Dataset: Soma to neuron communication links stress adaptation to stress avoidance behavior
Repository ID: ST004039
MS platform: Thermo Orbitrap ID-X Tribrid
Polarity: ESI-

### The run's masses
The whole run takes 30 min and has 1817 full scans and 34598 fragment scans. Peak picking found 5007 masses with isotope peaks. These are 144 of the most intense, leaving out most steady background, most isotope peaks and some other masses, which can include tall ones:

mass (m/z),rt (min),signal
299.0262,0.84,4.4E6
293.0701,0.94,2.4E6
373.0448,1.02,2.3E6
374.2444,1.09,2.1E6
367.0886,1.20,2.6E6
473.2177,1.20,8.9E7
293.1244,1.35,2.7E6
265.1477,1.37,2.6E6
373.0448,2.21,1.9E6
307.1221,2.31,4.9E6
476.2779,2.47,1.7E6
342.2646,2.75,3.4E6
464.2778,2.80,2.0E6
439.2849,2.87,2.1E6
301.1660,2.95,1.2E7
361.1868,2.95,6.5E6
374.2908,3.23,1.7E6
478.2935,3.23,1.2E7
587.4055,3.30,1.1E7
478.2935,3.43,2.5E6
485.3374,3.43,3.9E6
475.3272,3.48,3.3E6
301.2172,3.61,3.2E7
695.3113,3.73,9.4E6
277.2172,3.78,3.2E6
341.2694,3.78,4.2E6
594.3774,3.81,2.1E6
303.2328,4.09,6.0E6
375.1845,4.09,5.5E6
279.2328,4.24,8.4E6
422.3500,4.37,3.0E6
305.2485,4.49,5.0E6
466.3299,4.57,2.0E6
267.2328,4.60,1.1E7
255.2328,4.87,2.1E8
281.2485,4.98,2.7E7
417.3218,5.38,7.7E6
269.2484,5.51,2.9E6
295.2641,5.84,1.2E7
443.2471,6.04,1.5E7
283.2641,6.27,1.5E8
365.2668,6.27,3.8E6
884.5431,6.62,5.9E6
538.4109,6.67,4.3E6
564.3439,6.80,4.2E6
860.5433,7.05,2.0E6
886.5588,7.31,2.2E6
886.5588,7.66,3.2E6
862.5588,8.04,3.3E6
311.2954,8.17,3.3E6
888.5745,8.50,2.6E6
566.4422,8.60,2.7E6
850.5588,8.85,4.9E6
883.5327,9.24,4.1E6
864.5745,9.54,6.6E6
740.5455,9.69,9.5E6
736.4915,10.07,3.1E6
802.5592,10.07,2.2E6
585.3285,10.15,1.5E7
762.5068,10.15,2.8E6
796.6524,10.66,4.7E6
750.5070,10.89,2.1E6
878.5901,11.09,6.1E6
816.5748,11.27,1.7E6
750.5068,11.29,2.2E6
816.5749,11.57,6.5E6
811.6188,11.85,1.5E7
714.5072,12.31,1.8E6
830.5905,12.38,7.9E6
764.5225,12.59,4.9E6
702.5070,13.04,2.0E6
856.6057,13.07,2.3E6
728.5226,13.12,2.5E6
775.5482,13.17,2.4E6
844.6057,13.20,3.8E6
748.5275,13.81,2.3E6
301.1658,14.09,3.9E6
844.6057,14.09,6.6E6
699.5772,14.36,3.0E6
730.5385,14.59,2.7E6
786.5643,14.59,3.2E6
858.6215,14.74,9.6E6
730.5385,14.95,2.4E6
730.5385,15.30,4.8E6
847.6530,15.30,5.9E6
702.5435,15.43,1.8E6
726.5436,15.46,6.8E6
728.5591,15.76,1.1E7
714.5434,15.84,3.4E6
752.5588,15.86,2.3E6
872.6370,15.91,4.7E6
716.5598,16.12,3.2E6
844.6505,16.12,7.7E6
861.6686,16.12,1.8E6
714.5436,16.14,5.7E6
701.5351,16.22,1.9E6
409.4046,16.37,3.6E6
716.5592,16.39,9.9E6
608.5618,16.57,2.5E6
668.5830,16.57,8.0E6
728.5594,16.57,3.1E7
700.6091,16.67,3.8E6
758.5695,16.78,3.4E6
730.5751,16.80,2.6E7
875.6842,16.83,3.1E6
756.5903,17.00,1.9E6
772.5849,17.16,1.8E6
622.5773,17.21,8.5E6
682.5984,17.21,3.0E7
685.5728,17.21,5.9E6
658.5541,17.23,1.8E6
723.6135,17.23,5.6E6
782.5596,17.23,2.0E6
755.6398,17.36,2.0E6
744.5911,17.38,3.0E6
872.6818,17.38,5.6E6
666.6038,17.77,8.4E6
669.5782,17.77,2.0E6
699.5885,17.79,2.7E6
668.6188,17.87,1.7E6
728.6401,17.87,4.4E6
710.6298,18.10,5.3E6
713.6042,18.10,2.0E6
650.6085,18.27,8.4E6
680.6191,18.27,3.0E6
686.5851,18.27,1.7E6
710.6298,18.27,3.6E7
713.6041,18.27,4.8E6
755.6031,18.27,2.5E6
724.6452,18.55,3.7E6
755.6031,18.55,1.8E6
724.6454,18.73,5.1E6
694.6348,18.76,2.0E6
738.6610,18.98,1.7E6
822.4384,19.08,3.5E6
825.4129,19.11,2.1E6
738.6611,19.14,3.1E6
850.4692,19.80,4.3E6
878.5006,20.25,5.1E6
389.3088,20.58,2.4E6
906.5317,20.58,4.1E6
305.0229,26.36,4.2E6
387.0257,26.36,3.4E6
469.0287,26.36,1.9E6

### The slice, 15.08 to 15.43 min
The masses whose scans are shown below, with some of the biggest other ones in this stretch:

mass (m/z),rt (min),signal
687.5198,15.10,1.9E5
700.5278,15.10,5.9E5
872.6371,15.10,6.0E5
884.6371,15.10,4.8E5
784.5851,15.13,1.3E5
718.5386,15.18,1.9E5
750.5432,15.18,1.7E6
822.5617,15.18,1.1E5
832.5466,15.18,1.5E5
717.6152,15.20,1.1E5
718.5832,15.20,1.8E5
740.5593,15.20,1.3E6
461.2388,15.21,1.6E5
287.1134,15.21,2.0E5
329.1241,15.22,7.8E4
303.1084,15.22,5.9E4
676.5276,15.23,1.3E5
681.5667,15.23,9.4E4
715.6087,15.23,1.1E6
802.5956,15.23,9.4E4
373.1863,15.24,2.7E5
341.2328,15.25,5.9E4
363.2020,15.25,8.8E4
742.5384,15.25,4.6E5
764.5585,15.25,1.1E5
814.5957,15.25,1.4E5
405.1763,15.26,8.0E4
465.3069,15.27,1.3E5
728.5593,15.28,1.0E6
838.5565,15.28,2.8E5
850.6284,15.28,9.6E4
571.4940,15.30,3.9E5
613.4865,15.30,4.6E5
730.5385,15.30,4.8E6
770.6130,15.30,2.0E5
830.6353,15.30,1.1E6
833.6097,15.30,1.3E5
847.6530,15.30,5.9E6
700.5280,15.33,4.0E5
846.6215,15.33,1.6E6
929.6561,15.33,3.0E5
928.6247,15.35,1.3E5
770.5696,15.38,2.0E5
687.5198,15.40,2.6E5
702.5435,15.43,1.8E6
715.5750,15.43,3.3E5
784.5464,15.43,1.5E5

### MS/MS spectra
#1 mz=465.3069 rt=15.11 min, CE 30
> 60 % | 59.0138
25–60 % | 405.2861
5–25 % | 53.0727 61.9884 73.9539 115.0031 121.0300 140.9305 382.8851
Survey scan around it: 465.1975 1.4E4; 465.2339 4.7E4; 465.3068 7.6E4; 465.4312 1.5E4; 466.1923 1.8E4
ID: Tentative formulas, best first: C23H45O9-, score 0.17. The spectrum may be mixed.

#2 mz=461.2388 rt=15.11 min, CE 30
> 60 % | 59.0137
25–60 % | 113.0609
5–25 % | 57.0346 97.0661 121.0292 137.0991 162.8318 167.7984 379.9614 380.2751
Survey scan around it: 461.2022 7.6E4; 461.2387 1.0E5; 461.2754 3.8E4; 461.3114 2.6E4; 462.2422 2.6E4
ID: Tentative composition C22H37O10-. (p = 0.57) The spectrum may be mixed.
Fragment ions: m/z 121.0292 C7H5O2- | m/z 113.0609 C6H9O2- | m/z 97.0661 C6H9O- | m/z 59.0137 C2H3O2- | m/z 57.0346 C3H5O-

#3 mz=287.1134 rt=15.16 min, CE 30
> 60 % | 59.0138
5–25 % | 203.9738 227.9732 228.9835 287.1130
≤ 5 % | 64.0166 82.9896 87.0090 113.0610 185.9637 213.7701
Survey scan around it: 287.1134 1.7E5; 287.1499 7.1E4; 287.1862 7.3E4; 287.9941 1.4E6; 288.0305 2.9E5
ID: Tentative composition C13H19O7-. (p = 0.56) The spectrum may be mixed.
Fragment ions: m/z 287.1130 C13H19O7- precursor | m/z 113.0610 C6H9O2- | m/z 87.0090 C3H3O3- | m/z 59.0138 C2H3O2-

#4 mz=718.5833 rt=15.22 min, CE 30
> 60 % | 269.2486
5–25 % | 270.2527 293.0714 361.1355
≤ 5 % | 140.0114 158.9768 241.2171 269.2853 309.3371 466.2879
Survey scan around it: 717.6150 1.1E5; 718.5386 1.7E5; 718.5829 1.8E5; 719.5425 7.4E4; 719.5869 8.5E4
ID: Tentative composition C40H80NO9-. This ion alone may not settle the call. (p = 0.81) The spectrum may be mixed.
Fragment ions: m/z 269.2486 C17H33O2- | m/z 241.2171 C15H29O2-

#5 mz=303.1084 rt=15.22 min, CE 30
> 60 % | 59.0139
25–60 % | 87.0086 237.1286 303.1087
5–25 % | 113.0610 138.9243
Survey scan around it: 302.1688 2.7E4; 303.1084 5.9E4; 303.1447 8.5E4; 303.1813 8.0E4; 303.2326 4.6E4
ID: Tentative composition C13H19O8-. (p = 0.64) The spectrum may be mixed.
Fragment ions: m/z 303.1087 C13H19O8- precursor | m/z 113.0610 C6H9O2- | m/z 87.0086 C3H3O3- | m/z 59.0139 C2H3O2-

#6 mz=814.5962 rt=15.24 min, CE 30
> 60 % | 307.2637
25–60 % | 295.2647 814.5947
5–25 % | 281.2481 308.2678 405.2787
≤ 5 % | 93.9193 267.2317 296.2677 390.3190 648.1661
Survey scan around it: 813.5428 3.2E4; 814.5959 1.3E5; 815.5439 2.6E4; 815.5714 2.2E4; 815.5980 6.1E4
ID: C45H85NO9P-; most likely C45H86NO9P as [M-H]-. No structure assigned. (p = 0.79).
Fragment ions: m/z 814.5947 C45H85NO9P- precursor | m/z 405.2787 C28H37O2- | m/z 307.2637 C20H35O2- | m/z 295.2647 C19H35O2- | m/z 281.2481 C18H33O2-

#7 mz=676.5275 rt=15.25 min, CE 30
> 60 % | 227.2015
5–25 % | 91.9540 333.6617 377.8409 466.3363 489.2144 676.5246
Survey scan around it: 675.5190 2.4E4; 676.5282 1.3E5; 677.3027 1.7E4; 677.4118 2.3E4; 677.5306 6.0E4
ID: A weak lead: PC O-29:0, C37H76NO7P, [M-H]-. (p = 0.69).
Fragment ions: m/z 676.5246 C37H75NO7P- precursor | m/z 227.2015 C14H27O2-

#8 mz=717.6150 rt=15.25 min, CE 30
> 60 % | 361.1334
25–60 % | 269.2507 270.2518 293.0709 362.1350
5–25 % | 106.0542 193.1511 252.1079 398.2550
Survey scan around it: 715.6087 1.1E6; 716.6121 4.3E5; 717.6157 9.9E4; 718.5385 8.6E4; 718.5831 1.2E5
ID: Tentative composition C42H83O8-. What was isolated is the M+2 isotope of that ion.

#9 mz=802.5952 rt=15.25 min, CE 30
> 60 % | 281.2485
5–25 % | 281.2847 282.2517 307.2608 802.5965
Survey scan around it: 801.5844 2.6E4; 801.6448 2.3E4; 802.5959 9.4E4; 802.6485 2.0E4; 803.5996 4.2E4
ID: Tentative composition C44H85NO9P-. (p = 0.65).
Fragment ions: m/z 802.5965 C44H85NO9P- precursor | m/z 281.2847 C19H37O- | m/z 281.2485 C18H33O2-

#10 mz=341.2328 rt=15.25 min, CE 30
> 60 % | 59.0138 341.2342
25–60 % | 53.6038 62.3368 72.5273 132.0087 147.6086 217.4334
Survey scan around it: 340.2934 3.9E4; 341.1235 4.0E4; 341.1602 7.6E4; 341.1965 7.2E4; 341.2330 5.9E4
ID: Composition C19H33O5-; not identified further. A better scan would help confirm this. Some main peaks are unassigned, so the spectrum may be mixed. The spectrum may be mixed.

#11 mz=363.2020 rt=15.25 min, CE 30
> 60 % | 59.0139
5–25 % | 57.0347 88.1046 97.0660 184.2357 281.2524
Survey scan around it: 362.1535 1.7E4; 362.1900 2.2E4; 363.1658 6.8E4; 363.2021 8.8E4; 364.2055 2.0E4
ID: Tentative composition C17H31O8-. A better scan would help confirm this. (p = 0.87).
Fragment ions: m/z 97.0660 C6H9O- | m/z 59.0139 C2H3O2- | m/z 57.0347 C3H5O-

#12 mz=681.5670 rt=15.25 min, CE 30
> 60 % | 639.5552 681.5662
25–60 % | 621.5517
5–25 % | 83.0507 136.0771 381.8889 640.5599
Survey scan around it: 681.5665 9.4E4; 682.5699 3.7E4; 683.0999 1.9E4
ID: Tentative formulas, best first: C41H77O7-, score 0.67. Assuming C41H77O7-: assigned ions: 639.5552 C39H75O6-, 83.0507 C5H7O-.

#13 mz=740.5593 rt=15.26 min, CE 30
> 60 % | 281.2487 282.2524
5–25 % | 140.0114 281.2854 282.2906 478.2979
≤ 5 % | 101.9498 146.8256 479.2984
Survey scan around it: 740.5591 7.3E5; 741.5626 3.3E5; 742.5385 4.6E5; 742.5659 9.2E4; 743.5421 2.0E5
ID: Probably PC O-34:3, C42H80NO7P, as [M-H]-. (p = 0.84).
Fragment ions: m/z 281.2854 C19H37O- | m/z 281.2487 C18H33O2- | m/z 140.0114 C2H7NO4P-

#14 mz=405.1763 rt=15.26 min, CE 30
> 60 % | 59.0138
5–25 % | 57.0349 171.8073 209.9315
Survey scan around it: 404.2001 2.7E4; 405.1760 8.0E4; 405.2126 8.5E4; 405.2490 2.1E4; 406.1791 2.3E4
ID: Tentative composition C18H29O10-. (p = 0.64) The spectrum may be mixed.
Fragment ions: m/z 59.0138 C2H3O2- | m/z 57.0349 C3H5O-

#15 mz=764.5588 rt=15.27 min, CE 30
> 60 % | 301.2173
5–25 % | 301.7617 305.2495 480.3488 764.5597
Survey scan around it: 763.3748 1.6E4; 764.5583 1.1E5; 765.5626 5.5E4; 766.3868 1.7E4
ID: Tentative composition C44H79NO7P-.
Fragment ions: m/z 764.5597 C44H79NO7P- precursor | m/z 305.2495 C20H33O2- | m/z 301.2173 C20H29O2-

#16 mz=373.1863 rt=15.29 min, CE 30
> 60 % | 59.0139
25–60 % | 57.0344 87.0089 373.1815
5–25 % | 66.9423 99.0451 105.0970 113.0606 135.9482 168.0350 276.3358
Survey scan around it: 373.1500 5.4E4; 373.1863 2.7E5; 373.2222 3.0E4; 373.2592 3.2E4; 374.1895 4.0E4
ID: Composition C18H29O8-; not identified further. (p = 0.98).
Fragment ions: m/z 113.0606 C6H9O2- | m/z 99.0451 C5H7O2- | m/z 87.0089 C3H3O3- | m/z 59.0139 C2H3O2- | m/z 57.0344 C3H5O-

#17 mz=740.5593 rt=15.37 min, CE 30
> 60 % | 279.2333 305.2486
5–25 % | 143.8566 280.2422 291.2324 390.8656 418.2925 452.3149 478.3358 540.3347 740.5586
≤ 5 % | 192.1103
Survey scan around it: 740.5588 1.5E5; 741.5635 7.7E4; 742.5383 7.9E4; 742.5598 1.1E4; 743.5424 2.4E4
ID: C42H79NO7P-; most likely C42H80NO7P as [M-H]-. No structure assigned. (p = 0.96). Class: Glycerophospholipids.
Fragment ions: m/z 740.5586 C42H79NO7P- precursor | m/z 452.3149 C22H47NO6P- | m/z 305.2486 C20H33O2- | m/z 291.2324 C19H31O2- | m/z 279.2333 C18H31O2-

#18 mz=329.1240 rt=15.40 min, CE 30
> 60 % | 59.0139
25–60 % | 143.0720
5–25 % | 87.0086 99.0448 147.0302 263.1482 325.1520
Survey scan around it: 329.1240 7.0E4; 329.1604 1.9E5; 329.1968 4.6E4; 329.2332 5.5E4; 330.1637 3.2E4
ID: Tentative composition C15H21O8-. A better scan would help confirm this. (p = 0.83) The spectrum may be mixed.
Fragment ions: m/z 147.0302 C5H7O5- | m/z 143.0720 C7H11O3- | m/z 99.0448 C5H7O2- | m/z 87.0086 C3H3O3- | m/z 59.0139 C2H3O2-

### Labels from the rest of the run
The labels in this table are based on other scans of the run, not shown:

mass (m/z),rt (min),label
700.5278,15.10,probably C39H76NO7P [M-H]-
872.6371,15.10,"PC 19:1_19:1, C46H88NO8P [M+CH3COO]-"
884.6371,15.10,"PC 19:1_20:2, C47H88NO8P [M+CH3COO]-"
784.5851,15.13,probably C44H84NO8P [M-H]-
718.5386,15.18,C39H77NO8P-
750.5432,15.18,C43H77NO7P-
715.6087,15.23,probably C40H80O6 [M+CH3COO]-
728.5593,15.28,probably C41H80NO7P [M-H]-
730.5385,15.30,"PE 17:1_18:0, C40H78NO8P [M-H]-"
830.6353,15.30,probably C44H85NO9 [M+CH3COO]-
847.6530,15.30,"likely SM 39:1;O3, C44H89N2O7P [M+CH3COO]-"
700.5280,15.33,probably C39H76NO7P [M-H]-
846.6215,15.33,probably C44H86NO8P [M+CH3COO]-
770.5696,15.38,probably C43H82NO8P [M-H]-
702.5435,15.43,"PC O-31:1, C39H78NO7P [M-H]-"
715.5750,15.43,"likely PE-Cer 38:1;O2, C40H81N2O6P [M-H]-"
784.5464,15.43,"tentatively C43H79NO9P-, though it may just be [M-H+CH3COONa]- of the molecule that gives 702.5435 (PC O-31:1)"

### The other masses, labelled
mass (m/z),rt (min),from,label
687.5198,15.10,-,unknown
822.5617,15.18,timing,probably [M-H+CH3COONa]- of the molecule that gives 740.5593 (likely PC O-34:3)
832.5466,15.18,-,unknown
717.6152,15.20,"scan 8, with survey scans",probably an isotope peak of 715.6087
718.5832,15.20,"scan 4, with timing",probably [M+NO3]- of the molecule that gives 715.6087 (C40H80O6)
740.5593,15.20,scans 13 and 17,"likely PC O-34:3, C42H80NO7P [M-H]-"
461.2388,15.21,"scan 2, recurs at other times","tentatively C22H37O10- (the spectrum may be mixed) (perhaps background, or a peak's tail)"
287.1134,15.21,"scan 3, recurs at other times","tentatively C13H19O7- (the spectrum may be mixed) (perhaps background, or a peak's tail)"
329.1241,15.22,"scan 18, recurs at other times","tentatively C15H21O8- (the spectrum may be mixed) (perhaps background, or a peak's tail)"
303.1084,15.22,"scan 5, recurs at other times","tentatively C13H19O8- (the spectrum may be mixed) (perhaps background, or a peak's tail)"
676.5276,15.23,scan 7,"tentatively PC O-29:0, C37H76NO7P [M-H]-"
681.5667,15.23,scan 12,unknown
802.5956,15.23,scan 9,tentatively C44H85NO9P-
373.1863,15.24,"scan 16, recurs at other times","C18H29O8- (perhaps background, or a peak's tail)"
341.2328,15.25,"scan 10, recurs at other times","probably C19H33O5- (the spectrum may be mixed) (perhaps background, or a peak's tail)"
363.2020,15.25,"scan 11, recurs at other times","tentatively C17H31O8- (perhaps background, or a peak's tail)"
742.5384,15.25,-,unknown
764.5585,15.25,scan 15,tentatively C44H79NO7P-
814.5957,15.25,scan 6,probably C45H86NO9P [M-H]-
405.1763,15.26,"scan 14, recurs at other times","tentatively C18H29O10- (the spectrum may be mixed) (perhaps background, or a peak's tail)"
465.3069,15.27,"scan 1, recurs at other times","unknown (perhaps background, or a peak's tail)"
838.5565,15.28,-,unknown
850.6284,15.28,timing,probably [M+NO3]- of the molecule that gives 847.6530 (likely SM 39:1;O3)
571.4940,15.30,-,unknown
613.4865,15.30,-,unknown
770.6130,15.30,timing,probably [M-H]- of the molecule that gives 830.6353 (C44H85NO9)
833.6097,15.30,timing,probably [M+NO3]- of the molecule that gives 830.6353 (C44H85NO9)
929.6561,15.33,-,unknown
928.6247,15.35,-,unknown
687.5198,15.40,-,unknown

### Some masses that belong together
- At 15.20 min, 2 masses probably come from one molecule, likely PC O-34:3 (C42H80NO7P): 740.5593 [M-H]- and 822.5617 [M-H+CH3COONa]-.
- At 15.23 min, 2 masses probably come from one molecule, C40H80O6: 715.6087 [M+CH3COO]- and 718.5832 [M+NO3]-.
- At 15.30 min, 2 masses probably come from one molecule, likely SM 39:1;O3 (C44H89N2O7P): 847.6530 [M+CH3COO]- and 850.6284 [M+NO3]-.
- At 15.30 min, 3 masses probably come from one molecule, C44H85NO9: 830.6353 [M+CH3COO]-, 770.6130 [M-H]- and 833.6097 [M+NO3]-.